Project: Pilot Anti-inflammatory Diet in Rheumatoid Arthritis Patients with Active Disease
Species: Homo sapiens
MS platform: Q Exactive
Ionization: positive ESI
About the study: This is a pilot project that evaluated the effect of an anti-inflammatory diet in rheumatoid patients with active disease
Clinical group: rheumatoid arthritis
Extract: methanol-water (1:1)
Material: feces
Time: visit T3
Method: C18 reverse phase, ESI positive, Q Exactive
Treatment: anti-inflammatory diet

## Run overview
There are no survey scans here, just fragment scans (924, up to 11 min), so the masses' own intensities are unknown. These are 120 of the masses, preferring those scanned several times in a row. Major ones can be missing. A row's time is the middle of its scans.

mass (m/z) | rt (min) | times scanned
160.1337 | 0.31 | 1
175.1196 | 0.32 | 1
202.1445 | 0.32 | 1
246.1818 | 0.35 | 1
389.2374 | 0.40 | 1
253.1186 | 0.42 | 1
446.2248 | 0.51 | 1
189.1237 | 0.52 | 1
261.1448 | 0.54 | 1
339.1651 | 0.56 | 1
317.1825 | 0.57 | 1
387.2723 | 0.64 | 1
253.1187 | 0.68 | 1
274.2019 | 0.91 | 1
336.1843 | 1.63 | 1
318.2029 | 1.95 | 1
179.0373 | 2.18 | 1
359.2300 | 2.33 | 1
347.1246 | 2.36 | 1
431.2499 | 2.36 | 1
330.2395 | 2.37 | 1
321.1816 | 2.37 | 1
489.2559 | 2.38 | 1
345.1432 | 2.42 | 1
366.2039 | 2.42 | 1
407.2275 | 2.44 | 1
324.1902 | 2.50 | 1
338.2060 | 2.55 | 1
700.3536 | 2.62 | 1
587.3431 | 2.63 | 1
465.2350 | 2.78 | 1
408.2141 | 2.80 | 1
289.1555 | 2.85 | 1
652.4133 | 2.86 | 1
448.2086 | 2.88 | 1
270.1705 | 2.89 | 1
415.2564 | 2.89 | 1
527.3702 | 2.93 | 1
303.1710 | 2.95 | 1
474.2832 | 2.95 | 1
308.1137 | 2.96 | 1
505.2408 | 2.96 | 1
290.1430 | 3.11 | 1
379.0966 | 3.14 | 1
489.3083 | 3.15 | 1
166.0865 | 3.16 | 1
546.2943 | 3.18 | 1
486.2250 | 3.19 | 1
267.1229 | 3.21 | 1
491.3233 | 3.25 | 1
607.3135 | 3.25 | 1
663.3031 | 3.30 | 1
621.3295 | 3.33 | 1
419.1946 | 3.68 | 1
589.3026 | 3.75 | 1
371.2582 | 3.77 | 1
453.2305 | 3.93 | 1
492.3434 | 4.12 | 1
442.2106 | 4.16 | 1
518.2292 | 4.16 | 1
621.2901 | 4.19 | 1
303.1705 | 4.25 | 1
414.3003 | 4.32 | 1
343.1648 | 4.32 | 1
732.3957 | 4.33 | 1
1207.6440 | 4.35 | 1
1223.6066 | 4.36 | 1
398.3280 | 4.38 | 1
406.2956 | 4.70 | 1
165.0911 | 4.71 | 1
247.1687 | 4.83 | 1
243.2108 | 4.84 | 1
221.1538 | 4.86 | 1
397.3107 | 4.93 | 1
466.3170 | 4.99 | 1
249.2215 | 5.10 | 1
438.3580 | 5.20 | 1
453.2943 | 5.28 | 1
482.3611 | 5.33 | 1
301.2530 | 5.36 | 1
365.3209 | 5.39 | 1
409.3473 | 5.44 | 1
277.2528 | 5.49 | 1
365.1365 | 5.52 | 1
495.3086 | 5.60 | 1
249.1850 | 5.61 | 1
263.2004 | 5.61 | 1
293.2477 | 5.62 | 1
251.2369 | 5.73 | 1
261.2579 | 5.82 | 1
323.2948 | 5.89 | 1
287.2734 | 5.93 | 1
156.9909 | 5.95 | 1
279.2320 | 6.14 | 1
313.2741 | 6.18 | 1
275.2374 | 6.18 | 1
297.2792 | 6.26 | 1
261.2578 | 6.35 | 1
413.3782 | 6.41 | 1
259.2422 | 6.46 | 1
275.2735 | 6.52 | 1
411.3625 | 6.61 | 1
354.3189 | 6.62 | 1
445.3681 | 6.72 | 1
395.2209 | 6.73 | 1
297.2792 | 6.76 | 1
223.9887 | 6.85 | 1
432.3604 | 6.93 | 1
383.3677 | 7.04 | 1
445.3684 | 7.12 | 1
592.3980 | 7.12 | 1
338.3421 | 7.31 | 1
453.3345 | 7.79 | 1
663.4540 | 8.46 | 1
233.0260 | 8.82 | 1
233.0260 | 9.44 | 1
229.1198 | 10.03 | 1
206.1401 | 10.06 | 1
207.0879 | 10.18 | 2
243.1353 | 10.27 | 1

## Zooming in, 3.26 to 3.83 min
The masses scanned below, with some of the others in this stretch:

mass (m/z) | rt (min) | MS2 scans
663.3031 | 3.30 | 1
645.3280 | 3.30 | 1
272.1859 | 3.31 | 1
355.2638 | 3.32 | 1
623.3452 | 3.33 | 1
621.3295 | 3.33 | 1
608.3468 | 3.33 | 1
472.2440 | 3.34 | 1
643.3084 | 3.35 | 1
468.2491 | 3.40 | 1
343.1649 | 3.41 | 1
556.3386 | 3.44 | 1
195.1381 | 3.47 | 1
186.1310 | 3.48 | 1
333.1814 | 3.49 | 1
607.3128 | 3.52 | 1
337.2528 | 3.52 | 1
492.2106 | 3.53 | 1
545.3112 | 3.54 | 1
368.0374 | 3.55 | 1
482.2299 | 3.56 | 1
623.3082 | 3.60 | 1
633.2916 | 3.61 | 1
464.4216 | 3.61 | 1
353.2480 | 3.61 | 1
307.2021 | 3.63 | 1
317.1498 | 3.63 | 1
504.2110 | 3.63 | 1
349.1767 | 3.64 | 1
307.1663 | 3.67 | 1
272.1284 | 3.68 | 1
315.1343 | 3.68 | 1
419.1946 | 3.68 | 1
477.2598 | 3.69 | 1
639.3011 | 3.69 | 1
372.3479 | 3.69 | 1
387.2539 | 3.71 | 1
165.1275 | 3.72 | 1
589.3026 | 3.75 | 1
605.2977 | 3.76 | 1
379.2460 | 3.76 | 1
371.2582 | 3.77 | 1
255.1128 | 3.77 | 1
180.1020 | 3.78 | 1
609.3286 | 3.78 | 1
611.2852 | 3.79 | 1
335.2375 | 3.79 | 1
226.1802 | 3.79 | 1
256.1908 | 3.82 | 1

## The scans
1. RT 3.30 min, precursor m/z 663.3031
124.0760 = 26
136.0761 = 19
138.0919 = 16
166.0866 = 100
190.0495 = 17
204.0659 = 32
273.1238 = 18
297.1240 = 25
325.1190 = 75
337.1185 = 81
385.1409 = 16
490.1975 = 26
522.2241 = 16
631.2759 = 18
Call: C35H43N4O9+; most likely C35H42N4O9 as [M+H]+. No structure assigned. (p = 0.72).
Structure candidates for C35H42N4O9 [M+H]+, most likely first: COC(=O)C1C(=O)c2c([nH]c(Cc3[nH]c(C=O)c(C)c3CCO)c2C)C1c1[nH]c(CC2NC(=O)C(CCO)=C2C)c(C)c1CCC(=O)O (in silico): 13% | CC(=O)CCc1c(C2c3[nH]c(Cc4[nH]c(C=O)c(C)c4CCO)c(C)c3C(=O)C2C(=O)O)[nH]c(CC2NC(=O)C(C(O)CO)=C2C)c1C: 3% | other: 84%
Assigned peaks: 631.2759 = C34H39N4O8+ (CH4O lost) | 522.2241 = C28H32N3O7+ | 490.1975 = C27H28N3O6+ | 385.1409 = C20H21N2O6+ | 337.1185 = C19H17N2O4+ | 325.1190 = C18H17N2O4+ | 297.1240 = C17H17N2O3+ | 273.1238 = C15H17N2O3+ | 204.0659 = C11H10NO3+ | 190.0495 = C8H6N4O2+• | 166.0866 = C9H12NO2+ | 138.0919 = C8H12NO+ | 136.0761 = C8H10NO+ | 124.0760 = C7H10NO+

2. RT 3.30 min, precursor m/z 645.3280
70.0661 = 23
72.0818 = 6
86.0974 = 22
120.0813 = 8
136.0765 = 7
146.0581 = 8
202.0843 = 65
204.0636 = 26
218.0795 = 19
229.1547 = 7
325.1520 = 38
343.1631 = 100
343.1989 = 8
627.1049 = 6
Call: Fragments with one fitting formula: 136.0765 C8H10NO+, 120.0813 C8H10N+, 86.0974 C5H12N+, 70.0661 C4H8N+. Formula: undetermined. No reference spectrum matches.

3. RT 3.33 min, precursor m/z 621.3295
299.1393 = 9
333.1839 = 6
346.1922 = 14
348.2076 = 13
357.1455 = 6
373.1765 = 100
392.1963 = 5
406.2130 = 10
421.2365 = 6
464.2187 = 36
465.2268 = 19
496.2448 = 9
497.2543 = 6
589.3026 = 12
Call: Ion formula probably C34H45N4O7+. (p = 0.74).
Assigned peaks: 589.3026 = C33H41N4O6+ (CH4O lost) | 497.2543 = C29H37O7+ | 496.2448 = C27H34N3O6+ | 465.2268 = C26H31N3O5+• | 464.2187 = C26H30N3O5+ | 421.2365 = C22H33N2O6+ | 406.2130 = C24H28N3O3+ | 373.1765 = C20H25N2O5+ | 357.1455 = C19H21N2O5+ | 348.2076 = C22H26N3O+ | 346.1922 = C22H24N3O+ | 299.1393 = C17H19N2O3+

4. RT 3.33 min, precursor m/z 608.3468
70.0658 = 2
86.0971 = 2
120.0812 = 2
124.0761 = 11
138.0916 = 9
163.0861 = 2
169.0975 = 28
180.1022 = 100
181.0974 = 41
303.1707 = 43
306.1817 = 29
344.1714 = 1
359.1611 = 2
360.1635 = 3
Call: Fragments with one fitting formula: 138.0916 C8H12NO+, 124.0761 C7H10NO+. Formula: undetermined. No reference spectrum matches.

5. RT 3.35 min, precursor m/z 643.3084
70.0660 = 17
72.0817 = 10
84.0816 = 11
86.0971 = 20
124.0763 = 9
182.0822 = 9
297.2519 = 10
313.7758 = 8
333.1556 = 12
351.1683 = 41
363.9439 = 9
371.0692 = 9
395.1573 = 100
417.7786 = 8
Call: Ion formula probably C34H44N4NaO7+. Another ion of the same compound would help confirm this. (p = 0.66).
Assigned peaks: 395.1573 = C17H23N4O7+ | 297.2519 = C15H34N2NaO2+ | 182.0822 = C9H12NO3+ | 124.0763 = C7H10NO+ | 86.0971 = C5H12N+ | 84.0816 = C5H10N+ | 72.0817 = C4H10N+ | 70.0660 = C4H8N+

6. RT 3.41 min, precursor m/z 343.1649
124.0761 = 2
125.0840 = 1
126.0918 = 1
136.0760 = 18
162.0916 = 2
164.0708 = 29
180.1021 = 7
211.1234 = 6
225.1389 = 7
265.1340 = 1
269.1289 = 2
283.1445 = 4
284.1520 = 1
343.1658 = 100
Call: Losses from the precursor: C2H4O2 to 283.1445, C5H8O4 to 211.1234. Ranked ion formulas (unconfirmed): C19H23N2O4+, score 0.89. Top candidate: [M+H]+ of C19H22N2O4. Assuming C19H23N2O4+: fragment formulas: 283.1445 C17H19N2O2+, 269.1289 C16H17N2O2+, 265.1340 C17H17N2O+, 225.1389 C15H17N2+, 211.1234 C14H15N2+, 180.1021 C10H14NO2+, 164.0708 C9H10NO2+, 162.0916 C10H12NO+, 136.0760 C8H10NO+, 126.0918 C7H12NO+, 124.0761 C7H10NO+. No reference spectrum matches.

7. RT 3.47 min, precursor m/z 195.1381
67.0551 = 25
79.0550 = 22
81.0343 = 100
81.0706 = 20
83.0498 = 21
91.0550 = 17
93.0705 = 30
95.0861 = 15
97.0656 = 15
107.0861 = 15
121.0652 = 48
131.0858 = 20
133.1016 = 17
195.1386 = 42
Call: Ion formula C12H19O2+; adduct and structure open. (p = 1.00).
Assigned peaks: 195.1386 = C12H19O2+ precursor | 133.1016 = C10H13+ (C2H6O2 lost) | 131.0858 = C10H11+ | 121.0652 = C8H9O+ (C4H10O lost) | 107.0861 = C8H11+ (C4H8O2 lost) | 97.0656 = C6H9O+ (C6H10O lost) | 95.0861 = C7H11+ | 93.0705 = C7H9+ | 91.0550 = C7H7+ | 83.0498 = C5H7O+ | 81.0706 = C6H9+ | 81.0343 = C5H5O+ | 79.0550 = C6H7+ | 67.0551 = C5H7+

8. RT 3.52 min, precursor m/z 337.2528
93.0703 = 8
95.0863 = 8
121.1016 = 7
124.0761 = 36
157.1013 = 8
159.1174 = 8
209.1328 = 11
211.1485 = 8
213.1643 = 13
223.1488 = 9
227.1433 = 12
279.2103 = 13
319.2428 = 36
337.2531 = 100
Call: Ion formula probably C24H33O+. (p = 0.53).
Assigned peaks: 337.2531 = C24H33O+ precursor | 319.2428 = C24H31+ (H2O lost) | 227.1433 = C16H19O+ | 223.1488 = C17H19+ | 213.1643 = C16H21+ | 211.1485 = C16H19+ | 209.1328 = C16H17+ | 159.1174 = C12H15+ | 157.1013 = C12H13+ | 121.1016 = C9H13+ | 95.0863 = C7H11+ | 93.0703 = C7H9+

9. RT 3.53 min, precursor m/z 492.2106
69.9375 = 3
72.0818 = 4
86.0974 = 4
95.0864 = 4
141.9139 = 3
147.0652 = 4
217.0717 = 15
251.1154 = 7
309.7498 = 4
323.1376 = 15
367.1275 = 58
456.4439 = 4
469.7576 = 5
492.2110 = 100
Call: Tentatively COc1cc2c(cc1C(=O)O)nc(Nc1ccc(OC(F)(F)F)cc1)n2C1CC(C)CC(C)(C)C1 (C25H28F3N3O4, [M+H]+). This scan alone may not settle the call. (p = 0.53).
Structure candidates for C25H28F3N3O4 [M+H]+, most likely first: COc1cc2c(cc1C(=O)O)nc(Nc1ccc(OC(F)(F)F)cc1)n2C1CC(C)CC(C)(C)C1: 53% | other: 47%
Assigned peaks: 492.2110 = C25H29F3N3O4+ precursor | 367.1275 = C18H18F3N2O3+ | 251.1154 = C13H17NO4+• | 217.0717 = C10H10F3NO+• | 147.0652 = C6H11O4+ | 95.0864 = C7H11+ | 86.0974 = C5H12N+ | 72.0818 = C4H10N+

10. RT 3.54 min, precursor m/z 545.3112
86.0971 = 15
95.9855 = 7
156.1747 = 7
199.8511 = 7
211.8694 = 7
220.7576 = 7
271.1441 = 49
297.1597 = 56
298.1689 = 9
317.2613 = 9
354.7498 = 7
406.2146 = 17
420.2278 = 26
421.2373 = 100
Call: Fragments with one fitting formula: 156.1747 C10H22N+, 86.0971 C5H12N+. Formula: undetermined. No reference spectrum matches.

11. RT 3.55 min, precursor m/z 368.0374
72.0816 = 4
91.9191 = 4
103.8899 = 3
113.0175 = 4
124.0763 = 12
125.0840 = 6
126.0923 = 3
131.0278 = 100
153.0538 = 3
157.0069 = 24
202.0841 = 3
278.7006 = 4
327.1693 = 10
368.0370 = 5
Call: Tentatively 5'-hydroxymethyl-5'-desmethylmeloxicam, CN1C(C(=O)Nc2ncc(CO)s2)=C(O)c2ccccc2S1(=O)=O (C14H13N3O5S2, [M+H]+). (p = 0.68). Likely class: Benzothiazines.
Structure candidates for C14H13N3O5S2 [M+H]+, most likely first: 5'-hydroxymethyl-5'-desmethylmeloxicam, CN1C(C(=O)Nc2ncc(CO)s2)=C(O)c2ccccc2S1(=O)=O: 68% | Cc1cnc(N(O)C(=O)C2=C(O)c3ccccc3S(=O)(=O)N2C)s1: 4% | other: 28%
Assigned peaks: 368.0370 = C14H14N3O5S2+ precursor | 157.0069 = C5H5N2O2S+ | 131.0278 = C4H7N2OS+ | 124.0763 = C7H10NO+ | 113.0175 = C4H5N2S+

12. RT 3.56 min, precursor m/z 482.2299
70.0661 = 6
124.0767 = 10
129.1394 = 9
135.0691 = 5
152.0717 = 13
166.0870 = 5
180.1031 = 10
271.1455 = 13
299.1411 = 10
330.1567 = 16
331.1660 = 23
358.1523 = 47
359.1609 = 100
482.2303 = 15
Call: C26H32N3O6+; most likely C26H31N3O6 as [M+H]+. No structure assigned. (p = 0.77).
Assigned peaks: 482.2303 = C26H32N3O6+ precursor | 359.1609 = C19H23N2O5+ | 358.1523 = C19H22N2O5+• | 331.1660 = C18H23N2O4+ | 299.1411 = C17H19N2O3+ | 271.1455 = C16H19N2O2+ | 180.1031 = C10H14NO2+ | 166.0870 = C9H12NO2+ | 152.0717 = C8H10NO2+ | 129.1394 = C7H17N2+ | 124.0767 = C7H10NO+ | 70.0661 = C4H8N+

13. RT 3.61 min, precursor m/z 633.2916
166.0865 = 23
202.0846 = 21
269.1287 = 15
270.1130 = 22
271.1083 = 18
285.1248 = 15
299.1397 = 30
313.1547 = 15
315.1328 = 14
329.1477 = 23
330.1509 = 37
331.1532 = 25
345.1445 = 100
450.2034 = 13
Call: C34H41N4O8+; most likely C34H40N4O8 as [M+H]+. No structure assigned. (p = 0.85). Likely class: Tetrapyrroles and derivatives. This scan alone may not settle the call.
Structure candidates for C34H40N4O8 [M+H]+, most likely first: CCC1=C(C)C(Cc2[nH]c(C3c4[nH]c(Cc5[nH]c(C=O)c(C)c5CCO)c(C)c4C(=O)C3C(=O)O)c(CCC(=O)O)c2C)NC1=O (in silico): 10% | other: 90%
Assigned peaks: 450.2034 = C25H28N3O5+ | 345.1445 = C18H21N2O5+ | 331.1532 = C17H21N3O4+• | 330.1509 = C22H20NO2+ | 329.1477 = C13H21N4O6+ | 315.1328 = C14H21NO7+• | 313.1547 = C18H21N2O3+ | 299.1397 = C17H19N2O3+ | 285.1248 = C16H17N2O3+ | 271.1083 = C15H15N2O3+ | 270.1130 = C16H16NO3+ | 269.1287 = C16H17N2O2+ | 166.0865 = C9H12NO2+

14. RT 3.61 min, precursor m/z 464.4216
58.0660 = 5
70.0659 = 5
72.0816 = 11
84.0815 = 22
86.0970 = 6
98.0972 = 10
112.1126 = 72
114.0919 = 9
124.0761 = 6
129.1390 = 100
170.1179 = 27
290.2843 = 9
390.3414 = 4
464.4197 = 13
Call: Ranked ion formulas (unconfirmed): C28H54N3O2+, score 0.82. Top candidate: [M+H]+ of C28H53N3O2. Assuming C28H54N3O2+: peaks explained: 290.2843 C20H36N+, 170.1179 C9H16NO2+, 129.1390 C7H17N2+, 124.0761 C7H10NO+, 114.0919 C6H12NO+, 112.1126 C7H14N+, 98.0972 C6H12N+, 86.0970 C5H12N+, 84.0815 C5H10N+, 72.0816 C4H10N+, 70.0659 C4H8N+, 58.0660 C3H8N+. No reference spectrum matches.

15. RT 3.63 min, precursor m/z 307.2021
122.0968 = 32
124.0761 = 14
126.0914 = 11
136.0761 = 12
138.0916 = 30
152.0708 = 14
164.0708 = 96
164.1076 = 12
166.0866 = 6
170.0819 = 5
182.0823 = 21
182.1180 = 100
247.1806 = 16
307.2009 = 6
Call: Ion formula probably C17H27N2O3+. Another ion of the same compound would help confirm this. (p = 0.68).
Assigned peaks: 307.2009 = C17H27N2O3+ precursor | 247.1806 = C15H23N2O+ (C2H4O2 lost) | 182.1180 = C10H16NO2+ | 182.0823 = C9H12NO3+ | 170.0819 = C8H12NO3+ | 166.0866 = C9H12NO2+ | 164.1076 = C10H14NO+ | 164.0708 = C9H10NO2+ | 152.0708 = C8H10NO2+ | 138.0916 = C8H12NO+ | 136.0761 = C8H10NO+ | 126.0914 = C7H12NO+ | 124.0761 = C7H10NO+ | 122.0968 = C8H12N+

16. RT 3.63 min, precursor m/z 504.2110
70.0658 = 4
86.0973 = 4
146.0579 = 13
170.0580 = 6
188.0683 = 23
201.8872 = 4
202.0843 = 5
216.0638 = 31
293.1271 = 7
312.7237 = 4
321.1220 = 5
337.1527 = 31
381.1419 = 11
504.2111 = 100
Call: Appears at about the same time as scan 12, and the two masses fit one molecule, C26H31N3O6, as [M+H]+ there and [M+Na]+ here. The ion is then C26H31N3NaO6+.
Assigned peaks: 504.2111 = C26H31N3NaO6+ precursor | 381.1419 = C19H22N2NaO5+ | 337.1527 = C18H22N2NaO3+ | 321.1220 = C17H18N2NaO3+ | 293.1271 = C16H18N2NaO2+ | 216.0638 = C10H11NNaO3+ | 202.0843 = C10H13NNaO2+ | 188.0683 = C9H11NNaO2+ | 170.0580 = C9H9NNaO+ | 146.0579 = C7H9NNaO+ | 86.0973 = C5H12N+ | 70.0658 = C4H8N+

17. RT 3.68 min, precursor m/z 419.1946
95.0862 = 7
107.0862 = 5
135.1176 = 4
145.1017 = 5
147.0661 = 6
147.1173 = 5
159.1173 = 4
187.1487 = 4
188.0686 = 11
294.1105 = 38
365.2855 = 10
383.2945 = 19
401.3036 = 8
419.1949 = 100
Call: Fragments with one fitting formula: 159.1173 C12H15+, 147.1173 C11H15+, 145.1017 C11H13+, 135.1176 C10H15+, 107.0862 C8H11+, 95.0862 C7H11+. Formula: undetermined. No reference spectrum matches.

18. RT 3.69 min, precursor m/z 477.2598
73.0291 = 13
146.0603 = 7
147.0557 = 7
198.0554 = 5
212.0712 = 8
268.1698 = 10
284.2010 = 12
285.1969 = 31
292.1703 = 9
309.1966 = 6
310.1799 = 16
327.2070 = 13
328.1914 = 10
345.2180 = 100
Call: C25H37N2O7+; most likely C25H36N2O7 as [M+H]+. No structure assigned. (p = 0.85).
Assigned peaks: 345.2180 = C20H29N2O3+ | 328.1914 = C20H26NO3+ | 327.2070 = C20H27N2O2+ | 310.1799 = C17H26O5+• | 309.1966 = C20H25N2O+ | 285.1969 = C18H25N2O+ | 284.2010 = C19H26NO+ | 268.1698 = C18H22NO+ | 212.0712 = C13H10NO2+ | 198.0554 = C12H8NO2+ | 147.0557 = C8H7N2O+ | 146.0603 = C9H8NO+ | 73.0291 = C3H5O2+

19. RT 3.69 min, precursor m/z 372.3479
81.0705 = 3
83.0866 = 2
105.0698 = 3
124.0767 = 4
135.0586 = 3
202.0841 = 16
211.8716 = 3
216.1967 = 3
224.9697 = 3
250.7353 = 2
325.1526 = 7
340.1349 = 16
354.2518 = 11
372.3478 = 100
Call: Fragments with one fitting formula: 124.0767 C7H10NO+, 105.0698 C8H9+, 81.0705 C6H9+. Formula: undetermined. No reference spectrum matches.

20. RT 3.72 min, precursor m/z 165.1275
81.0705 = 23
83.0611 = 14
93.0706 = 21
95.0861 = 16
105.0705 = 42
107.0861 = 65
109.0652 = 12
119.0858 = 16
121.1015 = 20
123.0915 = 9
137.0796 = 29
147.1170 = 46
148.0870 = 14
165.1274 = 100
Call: C11H17O+; most likely C11H16O as [M+H]+. No structure assigned. (p = 0.78).
Structure candidates for C11H16O [M+H]+, most likely first: bicyclo[5.3.1]undec-7-en-2-one, O=C1CCCCC2=CCCC1C2: 10% | other: 90%
Assigned peaks: 165.1274 = C11H17O+ precursor | 147.1170 = C11H15+ (H2O lost) | 121.1015 = C9H13+ (C2H4O lost) | 119.0858 = C9H11+ (C2H6O lost) | 109.0652 = C7H9O+ (C4H8 lost) | 107.0861 = C8H11+ (C3H6O lost) | 105.0705 = C8H9+ (C3H8O lost) | 95.0861 = C7H11+ (C4H6O lost) | 93.0706 = C7H9+ (C4H8O lost) | 81.0705 = C6H9+ (C5H8O lost)

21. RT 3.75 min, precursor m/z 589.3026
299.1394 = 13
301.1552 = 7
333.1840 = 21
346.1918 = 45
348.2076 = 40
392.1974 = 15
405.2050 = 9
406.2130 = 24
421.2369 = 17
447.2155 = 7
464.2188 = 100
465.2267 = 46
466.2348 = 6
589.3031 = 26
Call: C33H41N4O6+; most likely C33H40N4O6 as [M+H]+. No structure assigned. (p = 0.85).
Structure candidates for C33H40N4O6 [M+H]+, most likely first: CC=C1C(=CC2=NC(=Cc3[nH]c(CC4NC(=O)C(CC)=C4C)c(C)c3CCC(=O)O)C(CCC(=O)O)=C2C)NC(=O)C1C (in silico): 10% | other: 90%
Assigned peaks: 589.3031 = C33H41N4O6+ precursor | 466.2348 = C26H32N3O5+ | 465.2267 = C26H31N3O5+• | 464.2188 = C26H30N3O5+ | 421.2369 = C25H31N3O3+• | 406.2130 = C24H28N3O3+ | 405.2050 = C21H29N2O6+ | 392.1974 = C23H26N3O3+ | 348.2076 = C22H26N3O+ | 346.1918 = C22H24N3O+ | 333.1840 = C21H23N3O+• | 301.1552 = C17H21N2O3+ | 299.1394 = C17H19N2O3+

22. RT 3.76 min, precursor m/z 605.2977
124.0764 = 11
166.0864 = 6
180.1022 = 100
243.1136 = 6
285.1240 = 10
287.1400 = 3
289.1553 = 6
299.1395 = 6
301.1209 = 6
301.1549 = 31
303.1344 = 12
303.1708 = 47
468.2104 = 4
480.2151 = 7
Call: C33H41N4O7+; most likely C33H40N4O7 as [M+H]+. No structure assigned. (p = 0.88). Likely class: Tetrapyrroles and derivatives.
Assigned peaks: 480.2151 = C26H30N3O6+ | 303.1708 = C17H23N2O3+ | 303.1344 = C16H19N2O4+ | 301.1549 = C17H21N2O3+ | 299.1395 = C17H19N2O3+ | 289.1553 = C16H21N2O3+ | 285.1240 = C16H17N2O3+ | 243.1136 = C14H15N2O2+ | 180.1022 = C10H14NO2+ | 166.0864 = C9H12NO2+ | 124.0764 = C7H10NO+

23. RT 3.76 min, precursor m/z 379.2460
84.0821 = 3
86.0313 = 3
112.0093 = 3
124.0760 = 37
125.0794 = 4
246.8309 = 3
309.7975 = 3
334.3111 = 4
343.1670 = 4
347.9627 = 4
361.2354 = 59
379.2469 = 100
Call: Losses from the precursor: H2O to 361.2354. Fragments with one fitting formula: 124.0760 C7H10NO+. Ranked ion formulas (unconfirmed): C17H35N2O7+, score 0.29. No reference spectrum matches.

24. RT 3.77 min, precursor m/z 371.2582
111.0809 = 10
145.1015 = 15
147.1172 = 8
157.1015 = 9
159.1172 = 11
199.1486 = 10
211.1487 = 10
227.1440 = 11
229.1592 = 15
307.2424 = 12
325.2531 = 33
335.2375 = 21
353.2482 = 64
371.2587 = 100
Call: Ion formula C24H35O3+; adduct and structure open. (p = 1.00). Likely class: Steroids and steroid derivatives.
Assigned peaks: 371.2587 = C24H35O3+ precursor | 353.2482 = C24H33O2+ (H2O lost) | 335.2375 = C24H31O+ (2 H2O lost) | 325.2531 = C23H33O+ (CH2O2 lost) | 307.2424 = C23H31+ (CH2O2 + H2O lost) | 229.1592 = C16H21O+ | 227.1440 = C16H19O+ | 211.1487 = C16H19+ | 199.1486 = C15H19+ | 159.1172 = C12H15+ | 157.1015 = C12H13+ | 147.1172 = C11H15+ | 145.1015 = C11H13+ | 111.0809 = C7H11O+

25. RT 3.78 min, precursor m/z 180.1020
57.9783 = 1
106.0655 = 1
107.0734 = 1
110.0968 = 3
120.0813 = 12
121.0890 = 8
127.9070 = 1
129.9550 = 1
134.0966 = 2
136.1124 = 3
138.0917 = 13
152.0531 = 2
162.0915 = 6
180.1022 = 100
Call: Ion formula C10H14NO2+; adduct and structure open. May be an in-source fragment. (p = 0.99).
Assigned peaks: 180.1022 = C10H14NO2+ precursor | 162.0915 = C10H12NO+ (H2O lost) | 138.0917 = C8H12NO+ (C2H2O lost) | 136.1124 = C9H14N+ (CO2 lost) | 134.0966 = C9H12N+ (CH2O2 lost) | 121.0890 = C8H11N+• | 120.0813 = C8H10N+ (C2H4O2 lost) | 110.0968 = C7H12N+ (C3H2O2 lost) | 106.0655 = C7H8N+ (C3H6O2 lost)

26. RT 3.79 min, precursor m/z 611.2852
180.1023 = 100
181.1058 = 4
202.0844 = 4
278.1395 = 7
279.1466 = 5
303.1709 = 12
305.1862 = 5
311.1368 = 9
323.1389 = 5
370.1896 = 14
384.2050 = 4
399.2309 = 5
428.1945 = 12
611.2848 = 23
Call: Appears at about the same time as scan 21, and together they fit one molecule, C33H40N4O6, as [M+H]+ there and [M+Na]+ here. So this ion is probably C33H40N4NaO6+.
Structure candidates for C33H40N4O6 [M+Na]+, most likely first: C=CC1=C(C)C(Cc2[nH]c(Cc3[nH]c(CC4NC(=O)C(C)=C4C=C)c(C)c3CCC(=O)O)c(CCC(=O)O)c2C)NC1=O: 23% | other: 77%
Assigned peaks: 611.2848 = C33H40N4NaO6+ precursor | 428.1945 = C24H27N3NaO3+ | 384.2050 = C23H27N3NaO+ | 370.1896 = C22H25N3NaO+ | 305.1862 = C17H25N2O3+ | 303.1709 = C17H23N2O3+ | 279.1466 = C13H19N4O3+ | 278.1395 = C15H20NO4+ | 180.1023 = C10H14NO2+

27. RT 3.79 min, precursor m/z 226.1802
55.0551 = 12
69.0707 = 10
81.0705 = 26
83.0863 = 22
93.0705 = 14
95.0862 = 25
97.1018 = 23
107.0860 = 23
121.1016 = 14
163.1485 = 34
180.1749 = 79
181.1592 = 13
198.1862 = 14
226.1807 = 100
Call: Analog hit: FA 13:1;O2 | [M+H-H2O]+ | delta -0.9840 | +HN -O. That gives C13H24NO2+. Most simply O replaced by NH (such as acid to amide), position undetermined. Treat the relationship as a lead only.
Assigned peaks: 226.1807 = C13H24NO2+ precursor | 181.1592 = C12H21O+ (CH3NO lost) | 180.1749 = C12H22N+ (CH2O2 lost) | 163.1485 = C12H19+ (CH5NO2 lost) | 121.1016 = C9H13+ | 107.0860 = C8H11+ | 97.1018 = C7H13+ | 95.0862 = C7H11+ | 93.0705 = C7H9+ | 83.0863 = C6H11+ | 81.0705 = C6H9+ | 69.0707 = C5H9+ | 55.0551 = C4H7+

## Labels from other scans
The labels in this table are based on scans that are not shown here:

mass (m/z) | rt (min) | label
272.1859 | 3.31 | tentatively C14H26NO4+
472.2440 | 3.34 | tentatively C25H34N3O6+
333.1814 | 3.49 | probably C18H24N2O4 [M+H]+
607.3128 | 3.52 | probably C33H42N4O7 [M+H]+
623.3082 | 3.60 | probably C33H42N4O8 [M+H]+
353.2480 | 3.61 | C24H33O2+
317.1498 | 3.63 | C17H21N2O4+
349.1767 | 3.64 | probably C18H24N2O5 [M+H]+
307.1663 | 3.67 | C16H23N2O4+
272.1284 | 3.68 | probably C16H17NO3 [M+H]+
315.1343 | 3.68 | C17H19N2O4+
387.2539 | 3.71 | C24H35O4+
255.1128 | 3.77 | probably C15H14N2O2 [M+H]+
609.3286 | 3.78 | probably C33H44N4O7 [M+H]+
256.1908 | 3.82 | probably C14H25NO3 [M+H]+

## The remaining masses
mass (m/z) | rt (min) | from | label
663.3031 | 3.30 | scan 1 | probably C35H42N4O9 [M+H]+
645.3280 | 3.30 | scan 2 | unknown
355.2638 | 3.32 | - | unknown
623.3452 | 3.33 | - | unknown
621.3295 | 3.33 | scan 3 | tentatively C34H45N4O7+
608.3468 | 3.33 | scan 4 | unknown
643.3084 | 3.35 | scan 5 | tentatively C34H44N4NaO7+
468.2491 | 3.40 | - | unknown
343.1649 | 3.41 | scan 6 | unknown
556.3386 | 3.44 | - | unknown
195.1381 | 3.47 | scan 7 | C12H19O2+
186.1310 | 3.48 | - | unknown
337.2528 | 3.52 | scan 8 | tentatively C24H33O+
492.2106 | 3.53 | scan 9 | tentatively COc1cc2c(cc1C(=O)O)nc(Nc1ccc(OC(F)(F)F)cc1)n2C1CC(C)CC(C)(C)C1, C25H28F3N3O4 [M+H]+
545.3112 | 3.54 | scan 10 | unknown
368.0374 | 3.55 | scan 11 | tentatively 5'-hydroxymethyl-5'-desmethylmeloxicam, C14H13N3O5S2 [M+H]+
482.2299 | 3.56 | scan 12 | probably C26H31N3O6 [M+H]+
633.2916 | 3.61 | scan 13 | probably C34H40N4O8 [M+H]+
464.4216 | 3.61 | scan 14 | unknown
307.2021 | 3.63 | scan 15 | tentatively C17H27N2O3+
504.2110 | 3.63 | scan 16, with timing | probably [M+Na]+ of the molecule that gives 482.2299 (C26H31N3O6)
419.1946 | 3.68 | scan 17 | unknown
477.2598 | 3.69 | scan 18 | probably C25H36N2O7 [M+H]+
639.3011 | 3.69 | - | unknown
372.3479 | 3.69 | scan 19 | unknown
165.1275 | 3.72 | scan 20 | probably C11H16O [M+H]+
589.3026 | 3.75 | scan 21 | probably C33H40N4O6 [M+H]+
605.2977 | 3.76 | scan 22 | probably C33H40N4O7 [M+H]+
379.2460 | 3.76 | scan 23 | unknown
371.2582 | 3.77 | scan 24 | C24H35O3+
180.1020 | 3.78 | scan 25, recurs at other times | C10H14NO2+ (perhaps background, or a peak's tail)
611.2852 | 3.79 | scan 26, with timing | probably [M+Na]+ of the molecule that gives 589.3026 (C33H40N4O6)
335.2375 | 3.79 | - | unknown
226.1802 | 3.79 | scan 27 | C13H24NO2+

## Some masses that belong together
- At 3.56 min, 2 masses probably come from one molecule, C26H31N3O6: 482.2299 [M+H]+ and 504.2110 [M+Na]+.
- At 3.75 min, 2 masses probably come from one molecule, C33H40N4O6: 589.3026 [M+H]+ and 611.2852 [M+Na]+.